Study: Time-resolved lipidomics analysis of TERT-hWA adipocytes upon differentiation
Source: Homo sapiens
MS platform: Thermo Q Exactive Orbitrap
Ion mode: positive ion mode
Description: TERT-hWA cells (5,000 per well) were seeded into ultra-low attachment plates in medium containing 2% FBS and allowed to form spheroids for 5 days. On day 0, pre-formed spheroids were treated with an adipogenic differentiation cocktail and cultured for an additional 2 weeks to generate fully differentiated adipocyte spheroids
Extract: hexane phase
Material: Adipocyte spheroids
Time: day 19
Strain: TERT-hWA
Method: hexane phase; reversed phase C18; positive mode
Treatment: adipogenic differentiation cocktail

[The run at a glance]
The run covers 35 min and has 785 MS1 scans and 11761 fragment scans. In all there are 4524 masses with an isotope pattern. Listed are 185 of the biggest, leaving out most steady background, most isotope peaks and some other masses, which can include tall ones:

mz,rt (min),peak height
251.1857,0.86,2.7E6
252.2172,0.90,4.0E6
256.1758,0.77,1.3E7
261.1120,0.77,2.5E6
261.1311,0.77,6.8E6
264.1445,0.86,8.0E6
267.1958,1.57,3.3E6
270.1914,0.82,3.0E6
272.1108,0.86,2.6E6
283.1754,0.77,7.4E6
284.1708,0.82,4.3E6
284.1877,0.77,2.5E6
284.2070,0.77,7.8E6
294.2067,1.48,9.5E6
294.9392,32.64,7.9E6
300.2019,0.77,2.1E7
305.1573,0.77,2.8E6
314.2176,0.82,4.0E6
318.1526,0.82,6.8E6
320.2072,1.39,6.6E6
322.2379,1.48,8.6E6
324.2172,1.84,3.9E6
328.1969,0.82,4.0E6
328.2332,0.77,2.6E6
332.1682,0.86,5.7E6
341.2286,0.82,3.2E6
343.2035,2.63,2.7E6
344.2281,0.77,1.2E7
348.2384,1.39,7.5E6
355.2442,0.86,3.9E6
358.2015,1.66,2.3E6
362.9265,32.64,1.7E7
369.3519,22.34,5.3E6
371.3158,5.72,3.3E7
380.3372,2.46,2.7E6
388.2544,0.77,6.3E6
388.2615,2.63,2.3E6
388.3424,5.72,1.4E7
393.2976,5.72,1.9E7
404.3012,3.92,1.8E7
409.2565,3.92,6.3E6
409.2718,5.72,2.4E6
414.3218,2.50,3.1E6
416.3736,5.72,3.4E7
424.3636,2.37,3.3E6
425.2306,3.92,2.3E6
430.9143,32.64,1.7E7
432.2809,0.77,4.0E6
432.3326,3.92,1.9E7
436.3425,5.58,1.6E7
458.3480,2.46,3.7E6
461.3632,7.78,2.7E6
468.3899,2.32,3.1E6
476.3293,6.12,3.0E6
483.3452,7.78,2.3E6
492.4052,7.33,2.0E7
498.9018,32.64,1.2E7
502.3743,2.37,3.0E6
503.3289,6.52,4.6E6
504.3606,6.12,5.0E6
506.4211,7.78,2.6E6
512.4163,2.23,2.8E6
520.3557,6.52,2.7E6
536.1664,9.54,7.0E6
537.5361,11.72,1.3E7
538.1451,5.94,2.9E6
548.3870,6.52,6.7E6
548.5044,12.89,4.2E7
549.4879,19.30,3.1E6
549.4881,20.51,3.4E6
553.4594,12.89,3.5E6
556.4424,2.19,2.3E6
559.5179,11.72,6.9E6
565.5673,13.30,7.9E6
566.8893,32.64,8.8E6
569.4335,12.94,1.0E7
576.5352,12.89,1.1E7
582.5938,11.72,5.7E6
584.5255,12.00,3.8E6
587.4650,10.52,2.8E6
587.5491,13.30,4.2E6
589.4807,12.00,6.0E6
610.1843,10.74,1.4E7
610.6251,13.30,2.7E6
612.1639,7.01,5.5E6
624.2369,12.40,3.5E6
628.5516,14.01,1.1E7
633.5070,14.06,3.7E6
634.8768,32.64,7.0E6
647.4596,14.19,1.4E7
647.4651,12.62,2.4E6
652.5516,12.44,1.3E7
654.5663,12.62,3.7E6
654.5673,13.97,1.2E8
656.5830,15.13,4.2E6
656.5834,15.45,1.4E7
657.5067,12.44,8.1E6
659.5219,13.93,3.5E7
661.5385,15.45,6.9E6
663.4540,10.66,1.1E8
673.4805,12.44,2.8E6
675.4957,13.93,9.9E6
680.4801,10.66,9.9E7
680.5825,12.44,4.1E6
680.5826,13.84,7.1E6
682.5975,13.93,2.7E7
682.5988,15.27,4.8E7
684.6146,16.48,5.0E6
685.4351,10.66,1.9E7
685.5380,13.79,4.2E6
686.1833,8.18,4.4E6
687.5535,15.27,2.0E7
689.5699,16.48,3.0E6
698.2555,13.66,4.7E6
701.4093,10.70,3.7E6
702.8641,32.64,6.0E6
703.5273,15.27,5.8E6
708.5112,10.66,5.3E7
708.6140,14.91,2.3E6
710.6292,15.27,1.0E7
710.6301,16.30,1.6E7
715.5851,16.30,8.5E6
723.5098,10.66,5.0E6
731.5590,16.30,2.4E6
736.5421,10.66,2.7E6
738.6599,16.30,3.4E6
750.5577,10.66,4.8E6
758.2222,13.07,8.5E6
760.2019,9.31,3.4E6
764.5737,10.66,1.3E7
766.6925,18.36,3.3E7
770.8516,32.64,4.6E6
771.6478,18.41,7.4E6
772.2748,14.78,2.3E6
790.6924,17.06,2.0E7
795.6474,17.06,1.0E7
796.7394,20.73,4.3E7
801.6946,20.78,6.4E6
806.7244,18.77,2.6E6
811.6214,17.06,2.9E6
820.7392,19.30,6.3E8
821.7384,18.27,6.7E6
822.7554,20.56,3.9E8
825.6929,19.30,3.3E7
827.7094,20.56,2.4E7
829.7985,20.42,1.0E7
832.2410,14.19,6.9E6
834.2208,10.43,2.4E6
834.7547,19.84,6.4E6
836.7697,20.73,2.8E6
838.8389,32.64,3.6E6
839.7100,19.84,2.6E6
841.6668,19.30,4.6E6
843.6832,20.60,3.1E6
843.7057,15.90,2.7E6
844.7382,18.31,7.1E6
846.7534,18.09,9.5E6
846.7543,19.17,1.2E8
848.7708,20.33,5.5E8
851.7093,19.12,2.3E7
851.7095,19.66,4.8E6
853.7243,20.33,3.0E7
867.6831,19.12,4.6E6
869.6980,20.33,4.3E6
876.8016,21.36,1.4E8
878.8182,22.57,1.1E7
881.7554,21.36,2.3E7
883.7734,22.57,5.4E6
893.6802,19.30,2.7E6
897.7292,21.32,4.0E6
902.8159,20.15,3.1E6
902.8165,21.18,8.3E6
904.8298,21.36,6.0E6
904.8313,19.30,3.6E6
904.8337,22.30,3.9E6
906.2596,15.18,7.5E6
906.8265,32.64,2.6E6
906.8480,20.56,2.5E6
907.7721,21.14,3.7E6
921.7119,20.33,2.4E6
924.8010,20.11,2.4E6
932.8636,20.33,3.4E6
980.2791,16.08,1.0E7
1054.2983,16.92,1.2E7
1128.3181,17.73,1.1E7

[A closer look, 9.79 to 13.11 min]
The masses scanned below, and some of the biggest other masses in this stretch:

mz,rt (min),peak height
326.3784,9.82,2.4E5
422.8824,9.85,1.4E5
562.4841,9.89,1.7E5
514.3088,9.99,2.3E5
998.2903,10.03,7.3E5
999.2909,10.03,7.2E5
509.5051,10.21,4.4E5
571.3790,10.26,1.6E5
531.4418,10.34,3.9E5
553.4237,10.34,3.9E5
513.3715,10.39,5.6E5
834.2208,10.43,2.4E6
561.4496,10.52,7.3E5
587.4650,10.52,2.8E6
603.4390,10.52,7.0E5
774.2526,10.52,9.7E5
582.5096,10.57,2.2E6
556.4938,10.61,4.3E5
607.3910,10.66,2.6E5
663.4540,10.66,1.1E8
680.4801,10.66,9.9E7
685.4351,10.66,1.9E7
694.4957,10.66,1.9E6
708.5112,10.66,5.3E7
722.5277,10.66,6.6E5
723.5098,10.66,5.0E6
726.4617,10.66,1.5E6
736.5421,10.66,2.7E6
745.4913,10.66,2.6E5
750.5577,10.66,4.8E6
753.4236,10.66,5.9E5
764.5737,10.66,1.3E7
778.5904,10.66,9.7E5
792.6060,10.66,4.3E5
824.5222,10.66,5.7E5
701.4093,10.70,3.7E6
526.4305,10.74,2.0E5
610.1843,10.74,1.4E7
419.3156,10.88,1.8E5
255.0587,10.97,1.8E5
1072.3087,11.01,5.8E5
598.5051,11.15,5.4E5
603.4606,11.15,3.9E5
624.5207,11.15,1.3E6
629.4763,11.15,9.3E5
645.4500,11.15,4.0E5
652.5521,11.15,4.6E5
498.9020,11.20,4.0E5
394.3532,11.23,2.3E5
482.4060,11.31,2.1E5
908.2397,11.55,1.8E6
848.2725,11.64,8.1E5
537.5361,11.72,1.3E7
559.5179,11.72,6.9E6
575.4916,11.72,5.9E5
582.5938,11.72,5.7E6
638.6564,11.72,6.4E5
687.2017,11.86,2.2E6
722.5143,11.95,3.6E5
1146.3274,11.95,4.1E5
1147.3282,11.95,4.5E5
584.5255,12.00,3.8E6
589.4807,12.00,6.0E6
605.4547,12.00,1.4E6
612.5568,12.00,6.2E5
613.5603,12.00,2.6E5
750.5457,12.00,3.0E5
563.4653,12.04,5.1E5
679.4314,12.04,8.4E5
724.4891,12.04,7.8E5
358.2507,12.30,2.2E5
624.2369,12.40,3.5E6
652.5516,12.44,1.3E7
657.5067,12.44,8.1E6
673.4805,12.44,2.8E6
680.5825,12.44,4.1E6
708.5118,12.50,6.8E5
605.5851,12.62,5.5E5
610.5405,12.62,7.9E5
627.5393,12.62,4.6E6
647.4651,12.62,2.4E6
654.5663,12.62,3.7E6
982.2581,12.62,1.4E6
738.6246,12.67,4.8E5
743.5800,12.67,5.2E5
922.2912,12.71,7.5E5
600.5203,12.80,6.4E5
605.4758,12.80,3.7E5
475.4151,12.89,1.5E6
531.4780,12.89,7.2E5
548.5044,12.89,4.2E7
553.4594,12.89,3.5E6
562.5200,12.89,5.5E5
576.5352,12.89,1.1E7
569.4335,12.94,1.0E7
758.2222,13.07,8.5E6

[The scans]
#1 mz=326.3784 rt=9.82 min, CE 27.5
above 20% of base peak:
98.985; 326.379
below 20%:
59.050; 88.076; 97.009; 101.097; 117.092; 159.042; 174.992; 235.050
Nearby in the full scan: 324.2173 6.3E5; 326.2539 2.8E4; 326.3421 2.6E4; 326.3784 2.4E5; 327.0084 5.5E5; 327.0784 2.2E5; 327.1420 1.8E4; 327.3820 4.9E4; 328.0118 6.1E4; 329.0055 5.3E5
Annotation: Tentative composition C22H48N+. This spectrum alone may not be enough to confirm it.

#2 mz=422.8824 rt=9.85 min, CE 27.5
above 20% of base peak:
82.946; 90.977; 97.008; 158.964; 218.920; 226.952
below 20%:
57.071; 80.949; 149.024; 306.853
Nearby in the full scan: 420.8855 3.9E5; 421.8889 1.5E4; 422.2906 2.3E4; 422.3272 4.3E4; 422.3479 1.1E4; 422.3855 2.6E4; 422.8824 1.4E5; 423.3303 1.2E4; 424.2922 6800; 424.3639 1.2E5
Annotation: Likely inorganic or metal-containing ion.

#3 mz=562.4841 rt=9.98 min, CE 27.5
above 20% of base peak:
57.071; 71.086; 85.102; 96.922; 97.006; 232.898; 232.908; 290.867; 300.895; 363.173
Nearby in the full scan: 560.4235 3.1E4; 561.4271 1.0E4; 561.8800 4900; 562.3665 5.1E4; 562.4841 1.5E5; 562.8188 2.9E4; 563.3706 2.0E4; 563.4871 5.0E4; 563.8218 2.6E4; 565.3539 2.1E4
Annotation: Low-mass fragments fit 85.102 C6H13+, 71.086 C5H11+.

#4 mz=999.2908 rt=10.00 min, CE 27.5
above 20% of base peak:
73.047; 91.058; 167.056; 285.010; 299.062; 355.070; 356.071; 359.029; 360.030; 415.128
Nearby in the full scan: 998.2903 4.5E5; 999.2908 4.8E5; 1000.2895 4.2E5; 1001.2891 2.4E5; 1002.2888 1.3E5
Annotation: Likely siloxane background ion.

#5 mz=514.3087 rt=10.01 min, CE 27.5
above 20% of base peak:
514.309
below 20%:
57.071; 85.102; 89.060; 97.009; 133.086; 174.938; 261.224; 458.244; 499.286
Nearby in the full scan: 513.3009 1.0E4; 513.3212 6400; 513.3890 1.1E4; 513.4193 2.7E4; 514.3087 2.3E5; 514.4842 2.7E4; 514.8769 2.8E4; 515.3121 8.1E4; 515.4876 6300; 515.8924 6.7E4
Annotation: Low-mass fragments fit 133.086 C6H13O3+, 89.060 C4H9O2+, 85.102 C6H13+, 57.071 C4H9+.

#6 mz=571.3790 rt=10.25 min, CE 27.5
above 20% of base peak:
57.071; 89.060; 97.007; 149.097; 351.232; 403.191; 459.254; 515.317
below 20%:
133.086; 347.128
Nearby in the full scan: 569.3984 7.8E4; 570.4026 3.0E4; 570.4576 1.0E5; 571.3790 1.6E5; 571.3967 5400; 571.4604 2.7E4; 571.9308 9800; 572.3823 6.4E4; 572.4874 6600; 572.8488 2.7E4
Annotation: Precursor loses C4H8 to 515.317. Low-mass fragments fit 149.097 C10H13O+, 133.086 C6H13O3+, 89.060 C4H9O2+, 57.071 C4H9+.

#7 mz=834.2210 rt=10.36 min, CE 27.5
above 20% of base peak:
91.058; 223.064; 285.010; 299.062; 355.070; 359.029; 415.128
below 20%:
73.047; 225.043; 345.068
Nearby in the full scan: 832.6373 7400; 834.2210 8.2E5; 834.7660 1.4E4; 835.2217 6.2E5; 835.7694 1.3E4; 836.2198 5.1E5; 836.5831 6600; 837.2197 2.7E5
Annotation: Likely siloxane background ion.

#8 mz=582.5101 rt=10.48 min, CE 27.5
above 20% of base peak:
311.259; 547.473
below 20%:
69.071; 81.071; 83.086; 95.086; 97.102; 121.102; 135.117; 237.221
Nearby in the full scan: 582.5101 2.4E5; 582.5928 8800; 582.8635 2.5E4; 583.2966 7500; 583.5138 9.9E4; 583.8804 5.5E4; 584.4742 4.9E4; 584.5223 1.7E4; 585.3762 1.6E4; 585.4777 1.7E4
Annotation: Level 3: DG 16:1_16:1 | C35H64O5 | [M+NH4]+.
Fragment ions: 69.071: C5H9+; 81.071: C6H9+; 83.086: C6H11+; 95.086: C7H11+; 97.102: C7H13+; 121.102: C9H13+; 135.117: C10H15+; 237.221: C16H29O+; 311.259: C19H35O3+; 547.473: C35H63O4+ loss of H2O + NH3

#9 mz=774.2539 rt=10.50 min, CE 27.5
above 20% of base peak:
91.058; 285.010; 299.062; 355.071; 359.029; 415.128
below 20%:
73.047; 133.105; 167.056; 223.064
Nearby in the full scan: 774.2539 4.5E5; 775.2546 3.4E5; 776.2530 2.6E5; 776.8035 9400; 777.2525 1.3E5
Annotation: Likely siloxane background ion.

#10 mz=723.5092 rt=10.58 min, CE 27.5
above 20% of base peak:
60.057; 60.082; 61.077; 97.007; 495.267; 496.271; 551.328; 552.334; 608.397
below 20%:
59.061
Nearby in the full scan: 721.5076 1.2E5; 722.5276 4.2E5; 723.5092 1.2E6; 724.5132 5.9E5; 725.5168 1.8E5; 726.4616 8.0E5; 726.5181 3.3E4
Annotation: Low-mass fragments fit 61.077 C2H9N2+, 60.082 C3H10N+, 59.061 C2H7N2+.

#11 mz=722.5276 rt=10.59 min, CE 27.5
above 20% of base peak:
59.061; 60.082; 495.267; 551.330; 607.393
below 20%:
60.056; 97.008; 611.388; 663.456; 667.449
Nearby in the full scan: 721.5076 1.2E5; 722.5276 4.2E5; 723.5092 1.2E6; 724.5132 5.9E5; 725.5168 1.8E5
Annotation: Low-mass fragments fit 60.082 C3H10N+, 59.061 C2H7N2+.

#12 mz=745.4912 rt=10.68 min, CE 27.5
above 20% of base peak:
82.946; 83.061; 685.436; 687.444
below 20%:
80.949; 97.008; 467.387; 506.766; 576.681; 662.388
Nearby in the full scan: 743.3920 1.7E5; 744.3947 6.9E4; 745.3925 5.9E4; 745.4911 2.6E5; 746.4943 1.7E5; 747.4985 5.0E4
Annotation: Low-mass fragments fit 83.061 C4H7N2+.

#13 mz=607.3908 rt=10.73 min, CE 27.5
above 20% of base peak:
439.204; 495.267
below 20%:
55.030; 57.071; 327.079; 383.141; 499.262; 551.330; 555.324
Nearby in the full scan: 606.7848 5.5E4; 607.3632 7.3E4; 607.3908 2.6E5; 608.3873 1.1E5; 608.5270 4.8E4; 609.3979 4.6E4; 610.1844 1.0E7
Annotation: C38H56O4P+; most likely C38H55O4P as [M+H]+. No structure assigned.
Candidates for C38H55O4P [M+H]+, with the chance of each: CC(C)(C)c1ccc(OP(=O)(Oc2ccc(C(C)(C)C)cc2C(C)(C)C)Oc2ccc(C(C)(C)C)cc2C(C)(C)C)cc1 (in silico), p=0.16; (2-tert-butylphenyl) bis(2,4-ditert-butylphenyl) phosphate, CC(C)(C)c1ccc(OP(=O)(Oc2ccccc2C(C)(C)C)Oc2ccc(C(C)(C)C)cc2C(C)(C)C)c(C(C)(C)C)c1, p=0.04; something else, p=0.80
Fragment ions: 383.141: C22H24O4P+; 439.204: C26H32O4P+; 495.267: C30H40O4P+; 551.330: C34H48O4P+ loss of C4H8

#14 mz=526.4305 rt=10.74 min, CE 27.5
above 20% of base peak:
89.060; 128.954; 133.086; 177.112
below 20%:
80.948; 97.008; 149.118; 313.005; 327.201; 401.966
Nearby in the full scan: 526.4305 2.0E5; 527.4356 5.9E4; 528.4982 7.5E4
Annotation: C27H60NO8+; most likely C27H56O8 as [M+NH4]+. No structure assigned. Likely class: Organooxygen compounds. This scan alone may not settle the call.
Candidates for C27H56O8 [M+NH4]+, with the chance of each: CCCCCCCCCCCCCOCCOCCOCCOCCOCCOCCOCCO, p=0.17; CCCCCCCCCCCC(C)OCCOCCOCCOCCOCCOCCOCCO (in silico), p=0.09; something else, p=0.74
Fragment ions: 149.118: C7H17O3+

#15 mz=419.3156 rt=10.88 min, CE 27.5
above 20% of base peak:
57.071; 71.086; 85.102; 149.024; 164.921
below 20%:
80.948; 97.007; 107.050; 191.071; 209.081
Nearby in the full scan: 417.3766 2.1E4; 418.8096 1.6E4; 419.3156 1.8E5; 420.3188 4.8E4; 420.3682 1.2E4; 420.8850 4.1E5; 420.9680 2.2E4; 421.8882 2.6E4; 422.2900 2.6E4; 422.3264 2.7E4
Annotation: Formula candidates: C26H43O4+ 0.85. Top candidate: [M+H]+ of C26H42O4. Assuming C26H43O4+: fragment formulas: 209.081 C11H13O4+, 191.071 C11H11O3+, 149.024 C8H5O3+, 107.050 C7H7O+, 85.102 C6H13+, 71.086 C5H11+, 57.071 C4H9+. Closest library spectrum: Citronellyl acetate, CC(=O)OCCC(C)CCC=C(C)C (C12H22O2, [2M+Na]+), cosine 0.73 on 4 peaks; too weak to name it.

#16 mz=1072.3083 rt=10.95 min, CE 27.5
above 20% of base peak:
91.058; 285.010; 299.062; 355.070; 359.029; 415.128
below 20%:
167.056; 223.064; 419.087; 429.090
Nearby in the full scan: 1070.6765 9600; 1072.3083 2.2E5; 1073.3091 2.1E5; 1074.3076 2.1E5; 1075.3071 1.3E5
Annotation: Likely siloxane background ion.

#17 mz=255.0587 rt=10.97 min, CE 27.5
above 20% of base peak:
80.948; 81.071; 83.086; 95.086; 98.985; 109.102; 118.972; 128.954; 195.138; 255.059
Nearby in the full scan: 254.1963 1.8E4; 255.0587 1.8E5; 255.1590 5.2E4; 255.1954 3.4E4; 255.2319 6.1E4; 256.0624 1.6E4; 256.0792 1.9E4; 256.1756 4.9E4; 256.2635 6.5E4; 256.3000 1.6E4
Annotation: Unknown. The spectrum may be mixed.

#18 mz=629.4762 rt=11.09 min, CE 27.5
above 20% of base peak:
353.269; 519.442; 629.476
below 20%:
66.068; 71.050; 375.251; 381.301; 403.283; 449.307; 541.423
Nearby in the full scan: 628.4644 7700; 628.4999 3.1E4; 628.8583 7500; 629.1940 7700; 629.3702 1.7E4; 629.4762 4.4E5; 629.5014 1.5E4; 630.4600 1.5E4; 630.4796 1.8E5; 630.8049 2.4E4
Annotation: Low-mass fragments fit 71.050 C4H7O+.

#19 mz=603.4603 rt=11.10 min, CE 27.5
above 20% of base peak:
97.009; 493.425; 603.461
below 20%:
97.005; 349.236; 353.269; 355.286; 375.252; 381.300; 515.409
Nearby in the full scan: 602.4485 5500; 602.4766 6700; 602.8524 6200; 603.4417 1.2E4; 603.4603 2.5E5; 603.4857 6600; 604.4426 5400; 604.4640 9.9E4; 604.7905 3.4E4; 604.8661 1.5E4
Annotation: Tentative composition C35H64NaO6+.
Fragment ions: 349.236: C19H34NaO4+; 355.286: C21H39O4+; 375.252: C21H36NaO4+; 515.409: C31H56NaO4+ loss of C4H8O2; 603.461: C35H64NaO6+ precursor

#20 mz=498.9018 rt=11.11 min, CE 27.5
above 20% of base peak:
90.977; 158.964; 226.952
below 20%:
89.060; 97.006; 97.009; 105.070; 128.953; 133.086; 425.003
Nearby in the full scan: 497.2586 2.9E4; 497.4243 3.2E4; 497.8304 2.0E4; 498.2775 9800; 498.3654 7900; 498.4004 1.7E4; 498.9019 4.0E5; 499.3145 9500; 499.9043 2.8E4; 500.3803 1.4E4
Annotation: Likely salt cluster ion.

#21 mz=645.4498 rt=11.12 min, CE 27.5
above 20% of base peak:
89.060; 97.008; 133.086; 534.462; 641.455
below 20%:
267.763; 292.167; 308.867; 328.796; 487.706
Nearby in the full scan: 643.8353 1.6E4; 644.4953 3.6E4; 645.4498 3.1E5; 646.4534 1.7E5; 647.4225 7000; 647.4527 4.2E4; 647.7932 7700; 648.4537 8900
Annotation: The ion is C37H66KO6+. Another ion of the same compound would help confirm this. Much of the strong signal is not assigned to this ion.

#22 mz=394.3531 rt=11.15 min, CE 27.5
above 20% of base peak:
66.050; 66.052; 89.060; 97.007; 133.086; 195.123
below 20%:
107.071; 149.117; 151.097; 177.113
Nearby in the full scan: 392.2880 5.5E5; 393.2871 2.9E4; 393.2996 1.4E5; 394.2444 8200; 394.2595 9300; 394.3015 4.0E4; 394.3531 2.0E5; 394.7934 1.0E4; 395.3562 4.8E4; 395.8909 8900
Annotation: C21H48NO5+; most likely C21H44O5 as [M+NH4]+. No structure assigned. Likely class: Organooxygen compounds.
Candidates for C21H44O5 [M+NH4]+, with the chance of each: 2-[2-[2-(2-tridecoxyethoxy)ethoxy]ethoxy]ethanol, CCCCCCCCCCCCCOCCOCCOCCOCCO, p=0.23; CCCCCCCCCCCC(C)OCCOCCOCCOCCO (in silico), p=0.04; something else, p=0.73
Fragment ions: 107.071: C4H11O3+; 149.117: C7H17O3+; 151.097: C6H15O4+; 195.123: C8H19O5+

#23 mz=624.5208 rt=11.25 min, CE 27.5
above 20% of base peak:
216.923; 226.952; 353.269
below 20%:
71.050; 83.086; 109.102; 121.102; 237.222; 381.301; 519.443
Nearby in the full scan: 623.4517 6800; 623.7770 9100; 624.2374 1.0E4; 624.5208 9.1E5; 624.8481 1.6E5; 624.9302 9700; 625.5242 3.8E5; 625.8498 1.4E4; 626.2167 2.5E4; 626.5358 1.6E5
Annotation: Appears at about the same time as scan 21, and the two masses fit one molecule, C37H66O6, as [M+K]+ there and [M+NH4]+ here. That would make the ion C37H70NO6+.
Fragment ions: 71.050: C4H7O+; 83.086: C6H11+; 109.102: C8H13+; 121.102: C9H13+; 237.222: C16H29O+; 353.269: C21H37O4+; 381.301: C23H41O4+; 519.443: C33H59O4+

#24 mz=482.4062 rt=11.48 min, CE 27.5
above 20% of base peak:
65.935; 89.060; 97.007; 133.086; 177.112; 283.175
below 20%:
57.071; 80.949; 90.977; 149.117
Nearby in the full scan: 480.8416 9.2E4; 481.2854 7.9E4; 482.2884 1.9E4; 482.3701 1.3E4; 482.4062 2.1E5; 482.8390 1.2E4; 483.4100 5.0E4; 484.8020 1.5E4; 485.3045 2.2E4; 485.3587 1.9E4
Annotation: C25H56NO7+; most likely C25H52O7 as [M+NH4]+. No structure assigned.
Candidates for C25H52O7 [M+NH4]+, with the chance of each: CCCCCCCCCCCCCOCCOCCOCCOCCOCCOCCO, p=0.27; CCCCCCCCCCCC(C)OCCOCCOCCOCCOCCOCCO (in silico), p=0.08; something else, p=0.65
Fragment ions: 57.071: C4H9+; 149.117: C7H17O3+

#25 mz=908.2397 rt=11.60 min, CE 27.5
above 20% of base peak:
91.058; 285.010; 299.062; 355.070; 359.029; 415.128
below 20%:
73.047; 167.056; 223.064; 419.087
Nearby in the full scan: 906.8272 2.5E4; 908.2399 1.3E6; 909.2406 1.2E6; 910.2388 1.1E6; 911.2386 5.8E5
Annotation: Likely siloxane background ion.

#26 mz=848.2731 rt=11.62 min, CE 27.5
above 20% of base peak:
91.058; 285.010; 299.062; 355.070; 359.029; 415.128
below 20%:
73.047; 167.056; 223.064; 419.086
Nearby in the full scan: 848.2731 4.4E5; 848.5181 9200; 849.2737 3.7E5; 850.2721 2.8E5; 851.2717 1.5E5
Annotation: Likely siloxane background ion.

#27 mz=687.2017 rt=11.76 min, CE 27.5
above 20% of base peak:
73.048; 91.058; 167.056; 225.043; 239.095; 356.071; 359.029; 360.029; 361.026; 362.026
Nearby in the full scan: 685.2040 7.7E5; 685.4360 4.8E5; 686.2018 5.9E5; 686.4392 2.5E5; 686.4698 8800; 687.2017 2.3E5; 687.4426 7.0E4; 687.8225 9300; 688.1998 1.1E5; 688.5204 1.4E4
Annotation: Unassigned.

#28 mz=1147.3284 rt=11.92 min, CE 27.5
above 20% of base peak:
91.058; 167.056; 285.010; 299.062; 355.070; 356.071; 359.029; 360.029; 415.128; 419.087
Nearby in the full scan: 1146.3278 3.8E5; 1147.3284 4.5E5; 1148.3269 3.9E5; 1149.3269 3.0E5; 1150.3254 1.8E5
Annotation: Likely siloxane background ion.

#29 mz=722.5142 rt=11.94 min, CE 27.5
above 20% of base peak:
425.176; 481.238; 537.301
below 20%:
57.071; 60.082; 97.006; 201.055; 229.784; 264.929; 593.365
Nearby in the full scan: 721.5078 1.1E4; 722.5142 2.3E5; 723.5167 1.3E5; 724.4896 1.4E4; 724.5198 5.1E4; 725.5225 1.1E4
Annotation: Low-mass fragments fit 60.082 C3H10N+, 57.071 C4H9+. Formula candidates: C48H68NO4+ 0.32.

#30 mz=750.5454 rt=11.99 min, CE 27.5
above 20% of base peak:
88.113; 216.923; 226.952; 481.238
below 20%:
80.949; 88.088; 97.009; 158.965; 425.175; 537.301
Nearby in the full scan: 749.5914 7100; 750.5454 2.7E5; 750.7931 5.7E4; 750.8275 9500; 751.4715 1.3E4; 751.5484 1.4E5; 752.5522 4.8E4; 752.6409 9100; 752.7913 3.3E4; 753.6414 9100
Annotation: Likely the lipid PE O-36:3 (C41H78NO7P, [M+Na]+). Another ion of the same compound would help confirm this.
Fragment ions: 88.113: C5H14N+

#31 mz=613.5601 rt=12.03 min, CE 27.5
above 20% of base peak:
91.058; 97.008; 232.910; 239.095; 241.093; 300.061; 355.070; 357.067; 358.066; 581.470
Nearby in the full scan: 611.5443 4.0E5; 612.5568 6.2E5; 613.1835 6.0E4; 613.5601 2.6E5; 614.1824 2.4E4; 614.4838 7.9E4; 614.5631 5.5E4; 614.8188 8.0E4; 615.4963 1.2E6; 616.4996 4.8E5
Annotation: The ion is C37H74NO5+. The selected precursor is its M+1 isotope peak.

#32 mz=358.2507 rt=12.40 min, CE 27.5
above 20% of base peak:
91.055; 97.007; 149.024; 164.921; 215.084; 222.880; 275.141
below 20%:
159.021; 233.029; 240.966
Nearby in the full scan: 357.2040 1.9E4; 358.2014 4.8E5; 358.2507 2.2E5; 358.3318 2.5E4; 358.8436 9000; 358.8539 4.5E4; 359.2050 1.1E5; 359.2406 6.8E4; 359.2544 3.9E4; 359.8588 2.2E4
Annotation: Low-mass fragments fit 91.055 C7H7+. The spectrum may be mixed.

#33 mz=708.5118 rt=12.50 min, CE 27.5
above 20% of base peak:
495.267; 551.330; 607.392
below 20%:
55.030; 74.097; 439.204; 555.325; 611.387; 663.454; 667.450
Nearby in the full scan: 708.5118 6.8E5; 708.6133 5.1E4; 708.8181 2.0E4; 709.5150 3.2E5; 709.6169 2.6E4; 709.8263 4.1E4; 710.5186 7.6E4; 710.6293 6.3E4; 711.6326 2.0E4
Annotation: Precursor loses C2H7N to 663.454. Low-mass fragments fit 74.097 C4H12N+.

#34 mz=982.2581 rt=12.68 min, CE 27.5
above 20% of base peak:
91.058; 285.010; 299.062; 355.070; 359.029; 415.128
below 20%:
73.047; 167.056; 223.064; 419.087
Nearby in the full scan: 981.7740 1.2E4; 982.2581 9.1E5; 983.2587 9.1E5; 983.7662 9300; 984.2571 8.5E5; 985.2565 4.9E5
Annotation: Likely siloxane background ion.

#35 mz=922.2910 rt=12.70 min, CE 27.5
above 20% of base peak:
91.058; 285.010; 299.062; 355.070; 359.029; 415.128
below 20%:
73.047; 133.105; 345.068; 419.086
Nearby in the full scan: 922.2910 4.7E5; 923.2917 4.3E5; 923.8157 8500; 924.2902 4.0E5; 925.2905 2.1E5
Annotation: Likely siloxane background ion.

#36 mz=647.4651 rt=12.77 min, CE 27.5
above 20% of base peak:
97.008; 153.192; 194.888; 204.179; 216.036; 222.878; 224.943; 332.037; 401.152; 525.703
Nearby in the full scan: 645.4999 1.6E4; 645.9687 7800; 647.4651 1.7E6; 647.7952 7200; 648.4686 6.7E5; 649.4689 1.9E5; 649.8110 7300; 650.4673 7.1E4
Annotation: Tentative composition C37H68KO6+. Another ion of the same compound would help confirm this. Much of the strong signal is not assigned to this ion.

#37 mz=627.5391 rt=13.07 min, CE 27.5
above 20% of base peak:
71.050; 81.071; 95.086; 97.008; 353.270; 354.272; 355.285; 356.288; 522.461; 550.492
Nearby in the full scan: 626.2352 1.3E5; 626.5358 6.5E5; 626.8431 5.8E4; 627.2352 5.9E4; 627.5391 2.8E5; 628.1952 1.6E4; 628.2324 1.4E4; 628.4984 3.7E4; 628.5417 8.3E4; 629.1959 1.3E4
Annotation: Tentative composition C37H72NO6+. The selected precursor is its M+1 isotope peak.

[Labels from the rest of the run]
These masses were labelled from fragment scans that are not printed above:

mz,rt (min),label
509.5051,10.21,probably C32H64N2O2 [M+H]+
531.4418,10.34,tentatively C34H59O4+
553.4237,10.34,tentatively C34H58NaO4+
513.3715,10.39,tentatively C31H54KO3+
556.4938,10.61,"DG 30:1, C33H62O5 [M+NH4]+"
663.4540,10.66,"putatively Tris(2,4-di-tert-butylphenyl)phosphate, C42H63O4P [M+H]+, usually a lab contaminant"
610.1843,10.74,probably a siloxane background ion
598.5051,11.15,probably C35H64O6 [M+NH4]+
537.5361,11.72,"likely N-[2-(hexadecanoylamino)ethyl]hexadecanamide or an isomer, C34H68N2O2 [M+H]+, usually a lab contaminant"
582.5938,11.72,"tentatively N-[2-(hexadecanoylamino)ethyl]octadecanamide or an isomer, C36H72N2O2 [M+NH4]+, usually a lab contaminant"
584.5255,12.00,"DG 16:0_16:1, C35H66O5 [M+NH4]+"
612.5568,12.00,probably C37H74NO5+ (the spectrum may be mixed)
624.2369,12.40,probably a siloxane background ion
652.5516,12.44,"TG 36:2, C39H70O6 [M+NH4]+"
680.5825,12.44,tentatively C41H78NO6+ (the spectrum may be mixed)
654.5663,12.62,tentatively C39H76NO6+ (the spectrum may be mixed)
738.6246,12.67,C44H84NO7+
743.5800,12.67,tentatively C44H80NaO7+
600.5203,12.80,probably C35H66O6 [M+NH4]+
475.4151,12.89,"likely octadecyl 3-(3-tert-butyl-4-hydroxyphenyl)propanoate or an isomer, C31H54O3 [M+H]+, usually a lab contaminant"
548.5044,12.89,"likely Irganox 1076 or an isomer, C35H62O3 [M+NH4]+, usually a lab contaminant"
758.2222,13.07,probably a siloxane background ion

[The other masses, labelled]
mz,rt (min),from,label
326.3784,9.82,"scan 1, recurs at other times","tentatively C22H48N+ (perhaps background, or a peak's tail)"
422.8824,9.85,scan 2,probably an inorganic or metal-containing ion
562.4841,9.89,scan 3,unassigned
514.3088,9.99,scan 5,unassigned
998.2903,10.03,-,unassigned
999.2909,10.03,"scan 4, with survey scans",probably an isotope peak of 998.2903
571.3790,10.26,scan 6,unassigned
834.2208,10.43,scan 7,probably a siloxane background ion
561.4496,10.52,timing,probably [M+Na]+ of the molecule that gives 556.4938 (DG 30:1)
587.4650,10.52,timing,probably [M+Na]+ of the molecule that gives 582.5096 (DG 16:1_16:1)
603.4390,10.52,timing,probably [M+K]+ of the molecule that gives 582.5096 (DG 16:1_16:1)
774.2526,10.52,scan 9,probably a siloxane background ion
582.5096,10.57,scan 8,"DG 16:1_16:1, C35H64O5 [M+NH4]+"
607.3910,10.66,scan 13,probably C38H55O4P [M+H]+
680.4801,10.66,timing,"probably [M+NH4]+ of the molecule that gives 663.4540 (putatively Tris(2,4-di-tert-butylphenyl)phosphate), usually a lab contaminant"
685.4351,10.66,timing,"probably [M+Na]+ of the molecule that gives 663.4540 (putatively Tris(2,4-di-tert-butylphenyl)phosphate), usually a lab contaminant"
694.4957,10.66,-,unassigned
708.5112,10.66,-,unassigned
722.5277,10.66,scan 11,unassigned
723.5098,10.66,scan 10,unassigned
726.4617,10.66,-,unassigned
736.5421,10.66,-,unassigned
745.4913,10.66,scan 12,unassigned
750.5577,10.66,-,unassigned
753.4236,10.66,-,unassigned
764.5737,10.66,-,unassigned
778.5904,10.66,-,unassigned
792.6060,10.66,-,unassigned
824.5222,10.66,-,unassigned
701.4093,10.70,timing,"probably [M+K]+ of the molecule that gives 663.4540 (putatively Tris(2,4-di-tert-butylphenyl)phosphate), usually a lab contaminant"
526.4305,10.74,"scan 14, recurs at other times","probably C27H56O8 [M+NH4]+ (perhaps background, or a peak's tail)"
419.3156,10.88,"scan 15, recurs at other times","unassigned (perhaps background, or a peak's tail)"
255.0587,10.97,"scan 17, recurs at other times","unassigned (perhaps background, or a peak's tail)"
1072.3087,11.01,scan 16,probably a siloxane background ion
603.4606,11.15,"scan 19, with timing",probably [M+Na]+ of the molecule that gives 598.5051 (C35H64O6)
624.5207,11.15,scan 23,probably C37H66O6 [M+NH4]+
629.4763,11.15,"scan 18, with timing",probably [M+Na]+ of the molecule that gives 624.5207 (C37H66O6)
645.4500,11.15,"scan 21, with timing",probably [M+K]+ of the molecule that gives 624.5207 (C37H66O6)
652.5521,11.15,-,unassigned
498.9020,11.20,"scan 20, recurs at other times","probably a salt cluster ion (perhaps background, or a peak's tail)"
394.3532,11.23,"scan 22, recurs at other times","probably C21H44O5 [M+NH4]+ (perhaps background, or a peak's tail)"
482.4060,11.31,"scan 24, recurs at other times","probably C25H52O7 [M+NH4]+ (perhaps background, or a peak's tail)"
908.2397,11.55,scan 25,probably a siloxane background ion
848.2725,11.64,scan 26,probably a siloxane background ion
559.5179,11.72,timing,"probably [M+Na]+ of the molecule that gives 537.5361 (likely N-[2-(hexadecanoylamino)ethyl]hexadecanamide or an isomer), usually a lab contaminant"
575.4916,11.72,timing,"probably [M+K]+ of the molecule that gives 537.5361 (likely N-[2-(hexadecanoylamino)ethyl]hexadecanamide or an isomer), usually a lab contaminant"
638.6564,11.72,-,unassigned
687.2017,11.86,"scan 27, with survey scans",probably an isotope peak of 684.2035
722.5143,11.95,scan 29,unassigned
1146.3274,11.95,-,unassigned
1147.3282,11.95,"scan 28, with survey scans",probably an isotope peak of 1146.3274
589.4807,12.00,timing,probably [M+Na]+ of the molecule that gives 584.5255 (DG 16:0_16:1)
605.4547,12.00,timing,probably [M+K]+ of the molecule that gives 584.5255 (DG 16:0_16:1)
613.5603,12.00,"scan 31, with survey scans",probably an isotope peak of 612.5568
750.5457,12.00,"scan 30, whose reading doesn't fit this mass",unassigned
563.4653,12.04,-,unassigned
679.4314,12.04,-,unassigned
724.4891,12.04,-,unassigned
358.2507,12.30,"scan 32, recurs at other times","unassigned (perhaps background, or a peak's tail)"
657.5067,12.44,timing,probably [M+Na]+ of the molecule that gives 652.5516 (TG 36:2)
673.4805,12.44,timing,probably [M+K]+ of the molecule that gives 652.5516 (TG 36:2)
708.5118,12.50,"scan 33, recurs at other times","unassigned (perhaps background, or a peak's tail)"
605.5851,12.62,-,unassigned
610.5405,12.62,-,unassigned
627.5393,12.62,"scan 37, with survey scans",probably an isotope peak of 626.5359
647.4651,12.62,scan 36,tentatively C37H68KO6+ (the spectrum may be mixed)
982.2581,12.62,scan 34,probably a siloxane background ion
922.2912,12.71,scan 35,probably a siloxane background ion
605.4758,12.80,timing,probably [M+Na]+ of the molecule that gives 600.5203 (C35H66O6)
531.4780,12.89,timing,"probably [M+H]+ of the molecule that gives 548.5044 (likely Irganox 1076 or an isomer), usually a lab contaminant"
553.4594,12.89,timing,"probably [M+Na]+ of the molecule that gives 548.5044 (likely Irganox 1076 or an isomer), usually a lab contaminant"
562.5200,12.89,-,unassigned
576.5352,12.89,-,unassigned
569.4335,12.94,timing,"probably [M+K]+ of the molecule that gives 548.5044 (likely Irganox 1076 or an isomer), usually a lab contaminant"

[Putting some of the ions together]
- At 10.57 min, 3 masses probably come from one molecule, DG 16:1_16:1 (C35H64O5): 582.5096 [M+NH4]+, 587.4650 [M+Na]+ and 603.4390 [M+K]+.
- At 10.61 min, 2 masses probably come from one molecule, DG 30:1 (C33H62O5): 556.4938 [M+NH4]+ and 561.4496 [M+Na]+.
- At 10.66 min, 4 masses probably come from one molecule, putatively Tris(2,4-di-tert-butylphenyl)phosphate (C42H63O4P), usually a lab contaminant: 663.4540 [M+H]+, 685.4351 [M+Na]+, 680.4801 [M+NH4]+ and 701.4093 [M+K]+.
- At 11.15 min, 3 masses probably come from one molecule, C37H66O6: 624.5207 [M+NH4]+, 629.4763 [M+Na]+ and 645.4500 [M+K]+.
- At 11.15 min, 2 masses probably come from one molecule, C35H64O6: 598.5051 [M+NH4]+ and 603.4606 [M+Na]+.
- At 11.72 min, 3 masses probably come from one molecule, likely N-[2-(hexadecanoylamino)ethyl]hexadecanamide or an isomer (C34H68N2O2), usually a lab contaminant: 537.5361 [M+H]+, 559.5179 [M+Na]+ and 575.4916 [M+K]+.
- At 12.00 min, 3 masses probably come from one molecule, DG 16:0_16:1 (C35H66O5): 584.5255 [M+NH4]+, 589.4807 [M+Na]+ and 605.4547 [M+K]+.
- At 12.44 min, 3 masses probably come from one molecule, TG 36:2 (C39H70O6): 652.5516 [M+NH4]+, 657.5067 [M+Na]+ and 673.4805 [M+K]+.
- At 12.80 min, 2 masses probably come from one molecule, C35H66O6: 600.5203 [M+NH4]+ and 605.4758 [M+Na]+.
- At 12.89 min, 4 masses probably come from one molecule, likely Irganox 1076 or an isomer (C35H62O3), usually a lab contaminant: 548.5044 [M+NH4]+, 531.4780 [M+H]+, 553.4594 [M+Na]+ and 569.4335 [M+K]+.